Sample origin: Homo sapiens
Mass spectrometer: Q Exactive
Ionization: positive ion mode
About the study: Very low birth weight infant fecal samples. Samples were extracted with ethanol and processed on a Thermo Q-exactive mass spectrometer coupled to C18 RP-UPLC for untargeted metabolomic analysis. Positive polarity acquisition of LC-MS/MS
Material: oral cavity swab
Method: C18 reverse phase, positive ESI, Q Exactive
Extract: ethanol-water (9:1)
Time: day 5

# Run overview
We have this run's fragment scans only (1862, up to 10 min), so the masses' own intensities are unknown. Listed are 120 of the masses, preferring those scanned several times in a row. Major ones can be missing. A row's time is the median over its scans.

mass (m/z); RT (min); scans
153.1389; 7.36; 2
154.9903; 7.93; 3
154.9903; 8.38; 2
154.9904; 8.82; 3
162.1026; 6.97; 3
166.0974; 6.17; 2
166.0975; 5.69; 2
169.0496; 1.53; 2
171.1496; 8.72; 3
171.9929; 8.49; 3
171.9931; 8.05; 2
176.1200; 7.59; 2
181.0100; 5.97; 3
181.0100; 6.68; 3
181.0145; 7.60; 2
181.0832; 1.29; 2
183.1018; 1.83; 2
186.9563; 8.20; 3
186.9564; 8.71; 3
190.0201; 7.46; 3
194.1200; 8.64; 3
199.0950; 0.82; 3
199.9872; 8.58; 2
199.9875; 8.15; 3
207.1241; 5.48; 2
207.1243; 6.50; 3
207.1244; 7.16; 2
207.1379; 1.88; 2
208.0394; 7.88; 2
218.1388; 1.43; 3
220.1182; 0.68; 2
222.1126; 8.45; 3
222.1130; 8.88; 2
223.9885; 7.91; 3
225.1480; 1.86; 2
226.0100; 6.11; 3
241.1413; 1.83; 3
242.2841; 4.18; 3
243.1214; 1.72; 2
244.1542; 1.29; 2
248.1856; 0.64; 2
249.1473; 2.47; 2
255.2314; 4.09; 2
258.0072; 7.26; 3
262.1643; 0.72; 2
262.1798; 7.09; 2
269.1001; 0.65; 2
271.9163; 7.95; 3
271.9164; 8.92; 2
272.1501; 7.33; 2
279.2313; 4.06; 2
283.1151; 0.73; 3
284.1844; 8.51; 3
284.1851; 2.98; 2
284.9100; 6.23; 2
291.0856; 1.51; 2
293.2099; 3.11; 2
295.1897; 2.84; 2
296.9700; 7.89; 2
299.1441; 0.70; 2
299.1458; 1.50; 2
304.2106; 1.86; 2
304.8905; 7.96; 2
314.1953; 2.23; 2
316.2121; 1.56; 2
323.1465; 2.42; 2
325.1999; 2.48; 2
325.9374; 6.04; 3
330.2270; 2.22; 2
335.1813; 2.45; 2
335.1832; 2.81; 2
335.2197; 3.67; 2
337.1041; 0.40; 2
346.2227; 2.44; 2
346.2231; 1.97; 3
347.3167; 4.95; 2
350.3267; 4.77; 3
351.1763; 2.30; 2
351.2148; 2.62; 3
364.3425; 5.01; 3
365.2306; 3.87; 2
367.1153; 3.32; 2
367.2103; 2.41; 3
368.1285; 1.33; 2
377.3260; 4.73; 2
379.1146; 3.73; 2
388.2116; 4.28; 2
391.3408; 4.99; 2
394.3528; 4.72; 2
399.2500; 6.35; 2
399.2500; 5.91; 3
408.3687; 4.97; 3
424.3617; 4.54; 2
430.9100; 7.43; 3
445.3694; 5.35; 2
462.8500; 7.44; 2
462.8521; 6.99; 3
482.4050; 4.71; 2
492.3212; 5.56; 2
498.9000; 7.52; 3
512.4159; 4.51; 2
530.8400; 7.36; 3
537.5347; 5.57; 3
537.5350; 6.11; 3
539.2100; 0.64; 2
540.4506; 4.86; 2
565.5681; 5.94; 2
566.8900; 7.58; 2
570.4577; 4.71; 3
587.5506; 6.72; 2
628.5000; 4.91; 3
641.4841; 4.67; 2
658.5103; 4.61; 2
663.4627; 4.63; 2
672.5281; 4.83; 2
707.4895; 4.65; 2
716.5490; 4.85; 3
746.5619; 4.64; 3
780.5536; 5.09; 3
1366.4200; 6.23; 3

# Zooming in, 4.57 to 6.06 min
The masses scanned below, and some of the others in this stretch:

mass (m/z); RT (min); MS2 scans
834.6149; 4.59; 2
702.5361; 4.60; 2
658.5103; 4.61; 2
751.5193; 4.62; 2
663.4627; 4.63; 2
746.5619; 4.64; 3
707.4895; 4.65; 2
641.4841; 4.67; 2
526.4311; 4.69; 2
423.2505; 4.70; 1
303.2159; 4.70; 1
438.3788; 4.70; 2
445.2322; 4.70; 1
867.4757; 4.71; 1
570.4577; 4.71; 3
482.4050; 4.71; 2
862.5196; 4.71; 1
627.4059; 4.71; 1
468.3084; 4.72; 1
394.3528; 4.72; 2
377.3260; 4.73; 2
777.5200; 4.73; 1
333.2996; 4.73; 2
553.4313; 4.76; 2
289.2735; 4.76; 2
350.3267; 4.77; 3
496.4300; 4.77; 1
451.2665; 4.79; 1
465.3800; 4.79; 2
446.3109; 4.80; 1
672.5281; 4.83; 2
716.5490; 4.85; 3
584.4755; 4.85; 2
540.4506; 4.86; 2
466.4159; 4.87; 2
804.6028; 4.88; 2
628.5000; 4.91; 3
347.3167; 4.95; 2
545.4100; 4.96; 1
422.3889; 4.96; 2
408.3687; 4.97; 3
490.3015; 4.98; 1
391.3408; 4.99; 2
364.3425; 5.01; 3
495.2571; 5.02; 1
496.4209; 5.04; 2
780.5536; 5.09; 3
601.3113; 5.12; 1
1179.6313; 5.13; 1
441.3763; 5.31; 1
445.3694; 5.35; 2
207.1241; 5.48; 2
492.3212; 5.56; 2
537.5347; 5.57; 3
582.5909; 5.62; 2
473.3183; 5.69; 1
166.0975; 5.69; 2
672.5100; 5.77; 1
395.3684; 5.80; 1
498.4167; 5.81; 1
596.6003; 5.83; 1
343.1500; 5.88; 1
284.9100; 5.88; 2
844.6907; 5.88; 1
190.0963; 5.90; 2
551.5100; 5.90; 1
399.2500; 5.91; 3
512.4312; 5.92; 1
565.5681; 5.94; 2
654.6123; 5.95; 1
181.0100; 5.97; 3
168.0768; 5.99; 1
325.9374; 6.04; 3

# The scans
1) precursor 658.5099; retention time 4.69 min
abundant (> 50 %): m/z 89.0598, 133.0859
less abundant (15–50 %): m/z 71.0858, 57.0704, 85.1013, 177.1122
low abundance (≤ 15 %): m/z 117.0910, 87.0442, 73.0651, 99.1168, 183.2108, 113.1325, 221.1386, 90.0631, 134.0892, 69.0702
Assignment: [M+NH4]+ of C33H68O11; a weak lead is C13-Alcohol-10-ethoxylate, CCCCCCCCCCCCCOCCOCCOCCOCCOCCOCCOCCOCCOCCOCCO or something close to it. (p = 0.53). Class: Organooxygen compounds.
Structure candidates for C33H68O11 [M+NH4]+, most likely first:
C13-Alcohol-10-ethoxylate, CCCCCCCCCCCCCOCCOCCOCCOCCOCCOCCOCCOCCOCCOCCO: 0.38
CC(C)CCCCCCCCCCOCCOCCOCCOCCOCCOCCOCCOCCOCCOCCO: 0.04
not listed: 0.58

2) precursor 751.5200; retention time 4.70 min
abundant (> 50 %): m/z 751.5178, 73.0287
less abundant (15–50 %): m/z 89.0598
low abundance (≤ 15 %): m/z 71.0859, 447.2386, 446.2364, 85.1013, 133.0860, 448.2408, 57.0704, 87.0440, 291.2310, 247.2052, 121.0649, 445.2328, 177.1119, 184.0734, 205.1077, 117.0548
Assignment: C37H76NaO13+; most likely C37H76O13 as [M+Na]+. No structure assigned. This ion alone may not settle the call. (p = 0.73)

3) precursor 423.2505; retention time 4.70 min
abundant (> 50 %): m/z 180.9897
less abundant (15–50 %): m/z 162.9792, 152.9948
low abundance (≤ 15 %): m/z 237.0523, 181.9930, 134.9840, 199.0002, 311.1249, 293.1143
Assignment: [M+H]+ of C20H39O7P; best candidate, uncertain: dibutyl 2-dibutoxyphosphorylbutanedioate, CCCCOC(=O)CC(C(=O)OCCCC)P(=O)(OCCCC)OCCCC. (p = 0.63). Class: Organic phosphonic acids and derivatives.
Structure candidates for C20H39O7P [M+H]+, most likely first:
dibutyl 2-dibutoxyphosphorylbutanedioate, CCCCOC(=O)CC(C(=O)OCCCC)P(=O)(OCCCC)OCCCC: 0.63
not listed: 0.37

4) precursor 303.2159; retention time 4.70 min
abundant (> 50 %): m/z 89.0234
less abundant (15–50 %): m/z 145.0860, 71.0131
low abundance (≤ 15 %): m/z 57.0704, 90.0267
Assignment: [M+H]+ of C16H30O5; best candidate, uncertain: dibutyl 2-butoxybutanedioate, CCCCOC(=O)CC(OCCCC)C(=O)OCCCC. (p = 0.60).
Structure candidates for C16H30O5 [M+H]+, most likely first:
dibutyl 2-butoxybutanedioate, CCCCOC(=O)CC(OCCCC)C(=O)OCCCC: 0.60
bis(2-methylpropyl) 2-(2-methylpropoxy)butanedioate, CC(C)COC(=O)CC(OCC(C)C)C(=O)OCC(C)C: 0.09
not listed: 0.31

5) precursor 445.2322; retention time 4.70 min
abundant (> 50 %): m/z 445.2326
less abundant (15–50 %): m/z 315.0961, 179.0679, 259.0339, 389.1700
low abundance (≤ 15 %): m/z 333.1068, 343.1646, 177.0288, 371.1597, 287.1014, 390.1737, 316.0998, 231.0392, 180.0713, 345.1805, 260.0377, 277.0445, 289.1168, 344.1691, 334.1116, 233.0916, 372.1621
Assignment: Comes out with scan 3, and together they fit one molecule, C20H39O7P, as [M+H]+ there and [M+Na]+ here. Mass differences fit C4H8 to 389.1700. Fragments: 315.0961 C12H21NaO6P+, 179.0679 C8H12NaO3+. [M+Na]+ of C20H39O7P; best candidate, uncertain: dibutyl 2-dibutoxyphosphorylbutanedioate, CCCCOC(=O)CC(C(=O)OCCCC)P(=O)(OCCCC)OCCCC. (p = 0.54). Class: Organic phosphonic acids and derivatives.
Structure candidates for C20H39O7P [M+Na]+, most likely first:
dibutyl 2-dibutoxyphosphorylbutanedioate, CCCCOC(=O)CC(C(=O)OCCCC)P(=O)(OCCCC)OCCCC: 0.54
CC(C)COC(=O)CC(C(=O)OCC(C)C)P(=O)(OCC(C)C)OCC(C)C (in silico): 0.06
not listed: 0.40

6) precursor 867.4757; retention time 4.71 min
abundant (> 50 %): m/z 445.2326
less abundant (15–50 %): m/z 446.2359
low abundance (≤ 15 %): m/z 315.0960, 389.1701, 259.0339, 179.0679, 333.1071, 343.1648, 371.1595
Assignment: Appears at about the same time as scan 3, and the two masses fit one molecule, C20H39O7P, as [M+H]+ there and [2M+Na]+ here. That would make the ion C40H78NaO14P2+.

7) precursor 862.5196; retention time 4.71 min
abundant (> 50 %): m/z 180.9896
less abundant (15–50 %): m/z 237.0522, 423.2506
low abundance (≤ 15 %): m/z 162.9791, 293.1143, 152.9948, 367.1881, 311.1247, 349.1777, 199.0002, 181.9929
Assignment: Appears at about the same time as scan 3, and together they fit one molecule, C20H39O7P, as [M+H]+ there and [2M+NH4]+ here. So this ion is probably C40H82NO14P2+.

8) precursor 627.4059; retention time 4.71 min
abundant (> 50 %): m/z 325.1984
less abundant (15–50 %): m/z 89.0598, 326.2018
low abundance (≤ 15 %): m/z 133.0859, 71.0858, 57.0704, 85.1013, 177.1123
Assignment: Appears at about the same time as scan 4, and together they fit one molecule, C16H30O5, as [M+H]+ there and [2M+Na]+ here. That would make the ion C32H60NaO10+.

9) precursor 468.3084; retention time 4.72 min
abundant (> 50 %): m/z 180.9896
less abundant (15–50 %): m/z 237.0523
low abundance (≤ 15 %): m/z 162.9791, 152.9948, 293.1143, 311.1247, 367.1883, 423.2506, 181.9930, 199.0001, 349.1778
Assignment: Peaks explained: 237.0523 C8H14O6P+, 180.9896 C4H6O6P+. C22H47NO7P+; most likely C22H43O7P as [M+NH4]+. No structure assigned. (p = 0.74)

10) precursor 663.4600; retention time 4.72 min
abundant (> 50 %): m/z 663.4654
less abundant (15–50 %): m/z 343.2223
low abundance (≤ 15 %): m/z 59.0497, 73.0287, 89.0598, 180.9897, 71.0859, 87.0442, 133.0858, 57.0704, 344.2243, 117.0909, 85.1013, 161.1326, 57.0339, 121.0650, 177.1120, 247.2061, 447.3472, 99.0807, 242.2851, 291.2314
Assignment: Elutes with scan 1, and the two masses fit one molecule, C33H68O11, as [M+NH4]+ there and [M+Na]+ here. The ion is then C33H68NaO11+.

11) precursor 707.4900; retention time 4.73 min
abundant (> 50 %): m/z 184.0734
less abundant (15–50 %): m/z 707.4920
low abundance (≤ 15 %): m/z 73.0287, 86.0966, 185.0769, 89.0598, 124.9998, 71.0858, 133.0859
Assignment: By mass alone: 89.0598 C4H9O2+, 86.0966 C5H12N+, 73.0287 C3H5O2+.

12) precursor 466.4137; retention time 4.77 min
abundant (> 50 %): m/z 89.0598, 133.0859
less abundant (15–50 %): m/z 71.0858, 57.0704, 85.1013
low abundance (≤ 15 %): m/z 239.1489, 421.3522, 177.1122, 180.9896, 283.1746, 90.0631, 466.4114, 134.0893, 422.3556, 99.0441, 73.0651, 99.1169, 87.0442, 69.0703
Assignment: Fragments: 239.1489 C10H23O6+, 85.1013 C6H13+, 71.0858 C5H11+, 57.0704 C4H9+. [M+NH4]+ of C25H52O6; a weak lead is CCCCCCCCCCCCCCCOCCOCCOCCOCCOCCO or something close to it. (p = 0.56)

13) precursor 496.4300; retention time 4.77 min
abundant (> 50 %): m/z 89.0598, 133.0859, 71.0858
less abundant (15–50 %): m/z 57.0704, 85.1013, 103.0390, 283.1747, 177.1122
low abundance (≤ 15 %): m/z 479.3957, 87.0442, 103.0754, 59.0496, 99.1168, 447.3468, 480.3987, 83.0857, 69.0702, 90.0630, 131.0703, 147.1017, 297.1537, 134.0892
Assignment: By mass alone: 103.0390 C4H7O3+, 89.0598 C4H9O2+, 85.1013 C6H13+, 71.0858 C5H11+, 57.0704 C4H9+.

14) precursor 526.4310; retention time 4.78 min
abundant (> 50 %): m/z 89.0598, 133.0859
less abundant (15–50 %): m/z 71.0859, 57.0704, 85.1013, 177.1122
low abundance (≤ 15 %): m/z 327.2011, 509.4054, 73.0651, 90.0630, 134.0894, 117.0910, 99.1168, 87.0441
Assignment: Fragment formulas: 71.0859 C5H11+, 57.0704 C4H9+. [M+NH4]+ of C27H56O8; a weak lead is CCCCCCCCCCCCCOCCOCCOCCOCCOCCOCCOCCO or something close to it. (p = 0.69) Class: Organooxygen compounds.

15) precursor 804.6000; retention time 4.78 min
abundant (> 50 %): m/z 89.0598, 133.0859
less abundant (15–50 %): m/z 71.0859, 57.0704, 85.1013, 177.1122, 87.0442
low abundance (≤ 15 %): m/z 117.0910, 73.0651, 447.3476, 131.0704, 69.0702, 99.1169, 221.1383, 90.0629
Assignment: [M+NH4]+ of C40H82O14; a weak lead is CCCCCCCCCCCCCCOCCOCCOCCOCCOCCOCCOCCOCCOCCOCCOCCOCCOCCO or something close to it. (p = 0.52)

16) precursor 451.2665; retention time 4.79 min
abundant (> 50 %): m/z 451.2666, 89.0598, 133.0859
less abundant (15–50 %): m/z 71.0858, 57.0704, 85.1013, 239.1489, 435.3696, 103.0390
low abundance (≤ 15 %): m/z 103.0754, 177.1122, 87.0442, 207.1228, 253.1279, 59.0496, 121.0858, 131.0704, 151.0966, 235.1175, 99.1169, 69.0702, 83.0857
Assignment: Best ion formula, uncertain: C23H40NaO7+. This ion alone may not settle the call. (p = 0.66)

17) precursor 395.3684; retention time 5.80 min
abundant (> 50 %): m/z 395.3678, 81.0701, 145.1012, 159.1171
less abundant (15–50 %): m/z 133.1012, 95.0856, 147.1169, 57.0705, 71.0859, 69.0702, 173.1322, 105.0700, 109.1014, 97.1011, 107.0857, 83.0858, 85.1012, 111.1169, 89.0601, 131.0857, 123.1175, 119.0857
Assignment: Fragments: 145.1012 C11H13+, 81.0701 C6H9+. C29H47+; most likely C29H50O2 as [M+H-2H2O]+. No structure assigned. (p = 0.86) Class: Steroids and steroid derivatives.

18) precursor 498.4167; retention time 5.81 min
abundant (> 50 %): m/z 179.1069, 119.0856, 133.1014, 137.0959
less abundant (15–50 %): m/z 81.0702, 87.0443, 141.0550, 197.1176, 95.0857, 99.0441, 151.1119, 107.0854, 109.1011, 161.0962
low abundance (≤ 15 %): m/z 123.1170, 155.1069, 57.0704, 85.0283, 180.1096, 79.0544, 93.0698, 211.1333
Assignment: Best ion formula, uncertain: C29H56NO5+. This ion alone may not settle the call. (p = 0.63)

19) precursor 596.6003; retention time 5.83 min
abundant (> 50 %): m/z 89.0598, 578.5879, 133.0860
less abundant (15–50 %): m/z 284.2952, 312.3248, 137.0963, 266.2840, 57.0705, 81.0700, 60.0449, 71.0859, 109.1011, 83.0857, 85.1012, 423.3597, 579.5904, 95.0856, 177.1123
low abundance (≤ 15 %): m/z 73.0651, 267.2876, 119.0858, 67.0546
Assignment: Mass differences fit H2O to 578.5879. A weak lead: Cer 38:0;O2, C38H77NO3, [M+H]+. (p = 0.58)

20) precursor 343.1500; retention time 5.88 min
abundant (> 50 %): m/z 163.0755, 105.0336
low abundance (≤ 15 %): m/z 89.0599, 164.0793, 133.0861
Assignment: By mass alone: 89.0599 C4H9O2+. Formula candidates: C15H23N2O7+ 0.21.

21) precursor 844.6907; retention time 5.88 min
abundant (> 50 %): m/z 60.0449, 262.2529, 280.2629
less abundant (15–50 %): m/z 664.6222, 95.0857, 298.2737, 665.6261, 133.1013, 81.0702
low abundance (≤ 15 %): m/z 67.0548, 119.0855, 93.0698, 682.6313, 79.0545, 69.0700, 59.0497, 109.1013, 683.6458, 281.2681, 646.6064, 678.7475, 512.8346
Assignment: Peaks explained: 280.2629 C18H34NO+, 262.2529 C18H32N+, 60.0449 C2H6NO+. A weak lead: HexCer 42:1;O4, C48H93NO10, [M+H]+. (p = 0.61)

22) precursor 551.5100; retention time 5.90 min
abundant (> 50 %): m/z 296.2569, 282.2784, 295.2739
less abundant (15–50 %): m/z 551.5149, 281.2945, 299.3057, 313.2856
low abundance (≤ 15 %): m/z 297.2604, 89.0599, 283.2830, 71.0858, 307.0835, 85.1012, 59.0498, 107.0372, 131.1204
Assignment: Assigned ions: 296.2569 C18H34NO2+, 295.2739 C18H35N2O+, 282.2784 C18H36NO+, 281.2945 C18H37N2+. Best ion formula, uncertain: C34H67N2O3+. (p = 0.84)

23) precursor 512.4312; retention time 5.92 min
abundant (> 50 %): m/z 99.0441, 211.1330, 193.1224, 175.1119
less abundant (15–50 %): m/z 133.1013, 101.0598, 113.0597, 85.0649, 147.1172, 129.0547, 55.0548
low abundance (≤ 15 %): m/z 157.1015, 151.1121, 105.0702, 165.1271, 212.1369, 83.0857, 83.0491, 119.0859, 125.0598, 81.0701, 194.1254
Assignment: C30H58NO5+; most likely C30H54O5 as [M+NH4]+. No structure assigned. (p = 0.77)

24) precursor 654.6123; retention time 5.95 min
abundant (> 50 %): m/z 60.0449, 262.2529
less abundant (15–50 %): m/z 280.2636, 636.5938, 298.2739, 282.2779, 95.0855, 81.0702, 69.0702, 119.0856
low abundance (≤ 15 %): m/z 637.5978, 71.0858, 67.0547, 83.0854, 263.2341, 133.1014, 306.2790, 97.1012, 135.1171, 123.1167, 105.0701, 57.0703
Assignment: By mass alone: 119.0856 C9H11+, 95.0855 C7H11+, 81.0702 C6H9+, 69.0702 C5H9+, 60.0449 C2H6NO+.

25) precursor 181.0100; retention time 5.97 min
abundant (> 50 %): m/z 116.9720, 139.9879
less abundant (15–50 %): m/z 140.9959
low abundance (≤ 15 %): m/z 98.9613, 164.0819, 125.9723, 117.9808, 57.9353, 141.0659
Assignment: Likely inorganic or metal-containing ion. This scan alone may not settle the call. (p = 0.69)

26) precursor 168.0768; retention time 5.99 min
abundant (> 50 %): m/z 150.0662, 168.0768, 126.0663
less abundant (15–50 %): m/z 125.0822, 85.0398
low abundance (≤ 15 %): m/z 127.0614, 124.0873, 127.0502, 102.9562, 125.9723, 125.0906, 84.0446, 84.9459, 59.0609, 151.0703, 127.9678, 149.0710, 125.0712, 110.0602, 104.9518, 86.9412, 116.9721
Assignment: Mass differences fit H2O to 150.0662, C2H2O to 126.0663, CO2 to 124.0873. C7H10N3O2+; most likely C7H9N3O2 as [M+H]+. No structure assigned. (p = 0.86)

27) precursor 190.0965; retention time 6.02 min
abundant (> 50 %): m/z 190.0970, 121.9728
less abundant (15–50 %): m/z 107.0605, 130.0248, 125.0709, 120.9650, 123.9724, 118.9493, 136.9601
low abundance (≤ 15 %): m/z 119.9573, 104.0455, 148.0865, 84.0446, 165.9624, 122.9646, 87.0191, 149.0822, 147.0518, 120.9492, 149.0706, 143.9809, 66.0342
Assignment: Mass differences fit C2H2O to 148.0865. Fragments: 149.0706 C8H9N2O+, 148.0865 C8H10N3+, 125.0709 C6H9N2O+, 107.0605 C6H7N2+, 84.0446 C4H6NO+, 66.0342 C4H4N+. C10H12N3O+; most likely C10H11N3O as [M+H]+. No structure assigned. Some main peaks are unassigned, so the spectrum may be mixed.

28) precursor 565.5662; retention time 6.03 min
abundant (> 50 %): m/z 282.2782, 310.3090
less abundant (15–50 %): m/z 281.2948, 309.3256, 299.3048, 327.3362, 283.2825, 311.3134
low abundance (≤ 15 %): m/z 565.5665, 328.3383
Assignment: Assigned ions: 310.3090 C20H40NO+, 282.2782 C18H36NO+. Likely N-[2-(hexadecanoylamino)ethyl]octadecanamide, CCCCCCCCCCCCCCCCCC(=O)NCCNC(=O)CCCCCCCCCCCCCCC or a close isomer (C36H72N2O2, [M+H]+). (p = 0.73) Class: Fatty Acyls.

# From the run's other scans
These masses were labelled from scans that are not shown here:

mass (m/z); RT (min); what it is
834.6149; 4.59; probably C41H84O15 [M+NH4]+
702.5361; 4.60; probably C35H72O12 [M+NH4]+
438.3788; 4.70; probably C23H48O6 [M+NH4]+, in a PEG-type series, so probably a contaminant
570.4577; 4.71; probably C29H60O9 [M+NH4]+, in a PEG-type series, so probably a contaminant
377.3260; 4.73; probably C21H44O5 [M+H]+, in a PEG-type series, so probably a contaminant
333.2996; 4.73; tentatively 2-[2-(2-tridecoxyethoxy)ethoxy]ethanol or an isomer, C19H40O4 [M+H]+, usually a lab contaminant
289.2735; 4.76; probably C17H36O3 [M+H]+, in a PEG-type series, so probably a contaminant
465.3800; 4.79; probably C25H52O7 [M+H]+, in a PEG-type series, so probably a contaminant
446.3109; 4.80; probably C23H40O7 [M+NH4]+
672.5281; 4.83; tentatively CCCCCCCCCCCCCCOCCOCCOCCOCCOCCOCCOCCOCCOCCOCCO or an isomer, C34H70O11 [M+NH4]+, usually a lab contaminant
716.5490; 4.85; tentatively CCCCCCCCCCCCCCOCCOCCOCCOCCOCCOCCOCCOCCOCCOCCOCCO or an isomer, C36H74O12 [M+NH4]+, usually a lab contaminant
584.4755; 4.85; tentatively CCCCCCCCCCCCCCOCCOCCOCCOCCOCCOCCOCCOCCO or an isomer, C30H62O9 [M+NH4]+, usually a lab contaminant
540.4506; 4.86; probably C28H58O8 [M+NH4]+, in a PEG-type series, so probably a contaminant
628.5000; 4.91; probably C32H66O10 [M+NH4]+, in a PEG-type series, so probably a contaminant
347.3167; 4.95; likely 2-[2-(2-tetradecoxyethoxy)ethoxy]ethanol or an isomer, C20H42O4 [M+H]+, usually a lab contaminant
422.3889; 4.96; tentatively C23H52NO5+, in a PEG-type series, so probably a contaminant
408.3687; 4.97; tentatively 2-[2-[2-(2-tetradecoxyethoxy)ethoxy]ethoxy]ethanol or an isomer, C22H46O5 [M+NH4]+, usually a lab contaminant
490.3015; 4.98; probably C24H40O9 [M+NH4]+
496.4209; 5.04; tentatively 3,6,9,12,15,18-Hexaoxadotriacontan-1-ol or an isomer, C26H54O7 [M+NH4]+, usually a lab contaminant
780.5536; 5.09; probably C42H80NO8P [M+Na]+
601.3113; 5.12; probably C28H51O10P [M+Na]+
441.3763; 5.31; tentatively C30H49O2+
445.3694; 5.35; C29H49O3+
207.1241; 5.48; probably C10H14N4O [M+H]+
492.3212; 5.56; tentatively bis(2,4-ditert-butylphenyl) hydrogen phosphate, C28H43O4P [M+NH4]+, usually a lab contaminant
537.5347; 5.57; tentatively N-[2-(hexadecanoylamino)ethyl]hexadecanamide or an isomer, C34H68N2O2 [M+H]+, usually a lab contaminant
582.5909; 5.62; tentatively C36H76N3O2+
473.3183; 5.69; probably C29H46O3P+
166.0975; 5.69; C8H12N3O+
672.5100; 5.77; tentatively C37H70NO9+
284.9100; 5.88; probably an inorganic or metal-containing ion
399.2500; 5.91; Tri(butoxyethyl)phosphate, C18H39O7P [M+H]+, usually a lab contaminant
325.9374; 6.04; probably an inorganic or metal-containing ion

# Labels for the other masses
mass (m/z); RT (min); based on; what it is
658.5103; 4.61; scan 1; tentatively C13-Alcohol-10-ethoxylate or an isomer, C33H68O11 [M+NH4]+, usually a lab contaminant
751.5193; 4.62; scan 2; probably C37H76O13 [M+Na]+
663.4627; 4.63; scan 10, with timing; probably [M+Na]+ of the molecule that gives 658.5103 (tentatively C13-Alcohol-10-ethoxylate or an isomer), usually a lab contaminant
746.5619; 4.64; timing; probably [M+NH4]+ of the molecule that gives 751.5193 (C37H76O13)
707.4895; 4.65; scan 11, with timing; probably [M+Na]+ of the molecule that gives 702.5361 (C35H72O12)
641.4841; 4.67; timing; probably [M+H]+ of the molecule that gives 658.5103 (tentatively C13-Alcohol-10-ethoxylate or an isomer), usually a lab contaminant
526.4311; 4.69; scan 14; tentatively CCCCCCCCCCCCCOCCOCCOCCOCCOCCOCCOCCO or an isomer, C27H56O8 [M+NH4]+, usually a lab contaminant
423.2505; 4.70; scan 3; tentatively dibutyl 2-dibutoxyphosphorylbutanedioate, C20H39O7P [M+H]+, usually a lab contaminant
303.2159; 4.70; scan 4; tentatively dibutyl 2-butoxybutanedioate, C16H30O5 [M+H]+, usually a lab contaminant
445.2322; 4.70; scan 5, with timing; probably [M+Na]+ of the molecule that gives 423.2505 (tentatively dibutyl 2-dibutoxyphosphorylbutanedioate), usually a lab contaminant
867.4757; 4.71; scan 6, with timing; probably [2M+Na]+ of the molecule that gives 423.2505 (tentatively dibutyl 2-dibutoxyphosphorylbutanedioate), usually a lab contaminant
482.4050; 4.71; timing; probably [M+NH4]+ of the molecule that gives 465.3800 (C25H52O7), in a PEG-type series, so probably a contaminant
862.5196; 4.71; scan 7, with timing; probably [2M+NH4]+ of the molecule that gives 423.2505 (tentatively dibutyl 2-dibutoxyphosphorylbutanedioate), usually a lab contaminant
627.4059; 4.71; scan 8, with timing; probably [2M+Na]+ of the molecule that gives 303.2159 (tentatively dibutyl 2-butoxybutanedioate), usually a lab contaminant
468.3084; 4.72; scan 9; probably C22H43O7P [M+NH4]+
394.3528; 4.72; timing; probably [M+NH4]+ of the molecule that gives 377.3260 (C21H44O5), in a PEG-type series, so probably a contaminant
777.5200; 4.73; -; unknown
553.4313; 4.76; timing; probably [M+H]+ of the molecule that gives 570.4577 (C29H60O9), in a PEG-type series, so probably a contaminant
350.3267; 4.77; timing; probably [M+NH4]+ of the molecule that gives 333.2996 (tentatively 2-[2-(2-tridecoxyethoxy)ethoxy]ethanol or an isomer), usually a lab contaminant
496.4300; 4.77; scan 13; unknown
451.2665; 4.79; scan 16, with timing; probably [M+Na]+ of the molecule that gives 446.3109 (C23H40O7)
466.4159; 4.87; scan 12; tentatively CCCCCCCCCCCCCCCOCCOCCOCCOCCOCCO or an isomer, C25H52O6 [M+NH4]+, usually a lab contaminant
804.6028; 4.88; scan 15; tentatively CCCCCCCCCCCCCCOCCOCCOCCOCCOCCOCCOCCOCCOCCOCCOCCOCCOCCO or an isomer, C40H82O14 [M+NH4]+, usually a lab contaminant
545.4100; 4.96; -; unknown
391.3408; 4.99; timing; probably [M+H]+ of the molecule that gives 408.3687 (C22H46O5), usually a lab contaminant
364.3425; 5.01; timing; probably [M+NH4]+ of the molecule that gives 347.3167 (likely 2-[2-(2-tetradecoxyethoxy)ethoxy]ethanol or an isomer), usually a lab contaminant
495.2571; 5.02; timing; probably [M+Na]+ of the molecule that gives 490.3015 (C24H40O9)
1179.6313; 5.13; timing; probably [2M+Na]+ of the molecule that gives 601.3113 (C28H51O10P)
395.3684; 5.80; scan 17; probably C29H50O2 [M+H-2H2O]+
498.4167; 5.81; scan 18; tentatively C29H56NO5+
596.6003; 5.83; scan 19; tentatively Cer 38:0;O2, C38H77NO3 [M+H]+
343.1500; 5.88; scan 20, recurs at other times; unknown (perhaps background, or a peak's tail)
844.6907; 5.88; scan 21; tentatively HexCer 42:1;O4, C48H93NO10 [M+H]+
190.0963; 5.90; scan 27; probably C10H11N3O [M+H]+ (the spectrum may be mixed)
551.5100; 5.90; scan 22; tentatively C34H67N2O3+
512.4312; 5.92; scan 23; probably C30H54O5 [M+NH4]+
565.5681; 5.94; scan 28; likely N-[2-(hexadecanoylamino)ethyl]octadecanamide or an isomer, C36H72N2O2 [M+H]+, usually a lab contaminant
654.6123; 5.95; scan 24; unknown
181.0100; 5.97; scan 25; probably an inorganic or metal-containing ion
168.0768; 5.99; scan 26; probably C7H9N3O2 [M+H]+

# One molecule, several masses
- At 4.60 min, 2 masses probably come from one molecule, C35H72O12: 702.5361 [M+NH4]+ and 707.4895 [M+Na]+.
- At 4.61 min, 3 masses probably come from one molecule, tentatively C13-Alcohol-10-ethoxylate or an isomer (C33H68O11), usually a lab contaminant: 658.5103 [M+NH4]+, 641.4841 [M+H]+ and 663.4627 [M+Na]+.
- At 4.62 min, 2 masses probably come from one molecule, C37H76O13: 751.5193 [M+Na]+ and 746.5619 [M+NH4]+.
- At 4.70 min, 4 masses probably come from one molecule, tentatively dibutyl 2-dibutoxyphosphorylbutanedioate (C20H39O7P), usually a lab contaminant: 423.2505 [M+H]+, 445.2322 [M+Na]+, 867.4757 [2M+Na]+ and 862.5196 [2M+NH4]+.
- At 4.70 min, 2 masses probably come from one molecule, tentatively dibutyl 2-butoxybutanedioate (C16H30O5), usually a lab contaminant: 303.2159 [M+H]+ and 627.4059 [2M+Na]+.
- At 4.71 min, 2 masses probably come from one molecule, C29H60O9, in a PEG-type series, so probably a contaminant: 570.4577 [M+NH4]+ and 553.4313 [M+H]+.
- At 4.73 min, 2 masses probably come from one molecule, C21H44O5, in a PEG-type series, so probably a contaminant: 377.3260 [M+H]+ and 394.3528 [M+NH4]+.
- At 4.73 min, 2 masses probably come from one molecule, tentatively 2-[2-(2-tridecoxyethoxy)ethoxy]ethanol or an isomer (C19H40O4), usually a lab contaminant: 333.2996 [M+H]+ and 350.3267 [M+NH4]+.
- At 4.79 min, 2 masses probably come from one molecule, C25H52O7, in a PEG-type series, so probably a contaminant: 465.3800 [M+H]+ and 482.4050 [M+NH4]+.
- At 4.80 min, 2 masses probably come from one molecule, C23H40O7: 446.3109 [M+NH4]+ and 451.2665 [M+Na]+.
- At 4.95 min, 2 masses probably come from one molecule, likely 2-[2-(2-tetradecoxyethoxy)ethoxy]ethanol or an isomer (C20H42O4), usually a lab contaminant: 347.3167 [M+H]+ and 364.3425 [M+NH4]+.
- At 4.97 min, 2 masses probably come from one molecule, tentatively 2-[2-[2-(2-tetradecoxyethoxy)ethoxy]ethoxy]ethanol or an isomer (C22H46O5), usually a lab contaminant: 408.3687 [M+NH4]+ and 391.3408 [M+H]+.
- At 4.98 min, 2 masses probably come from one molecule, C24H40O9: 490.3015 [M+NH4]+ and 495.2571 [M+Na]+.
- At 5.12 min, 2 masses probably come from one molecule, C28H51O10P: 601.3113 [M+Na]+ and 1179.6313 [2M+Na]+.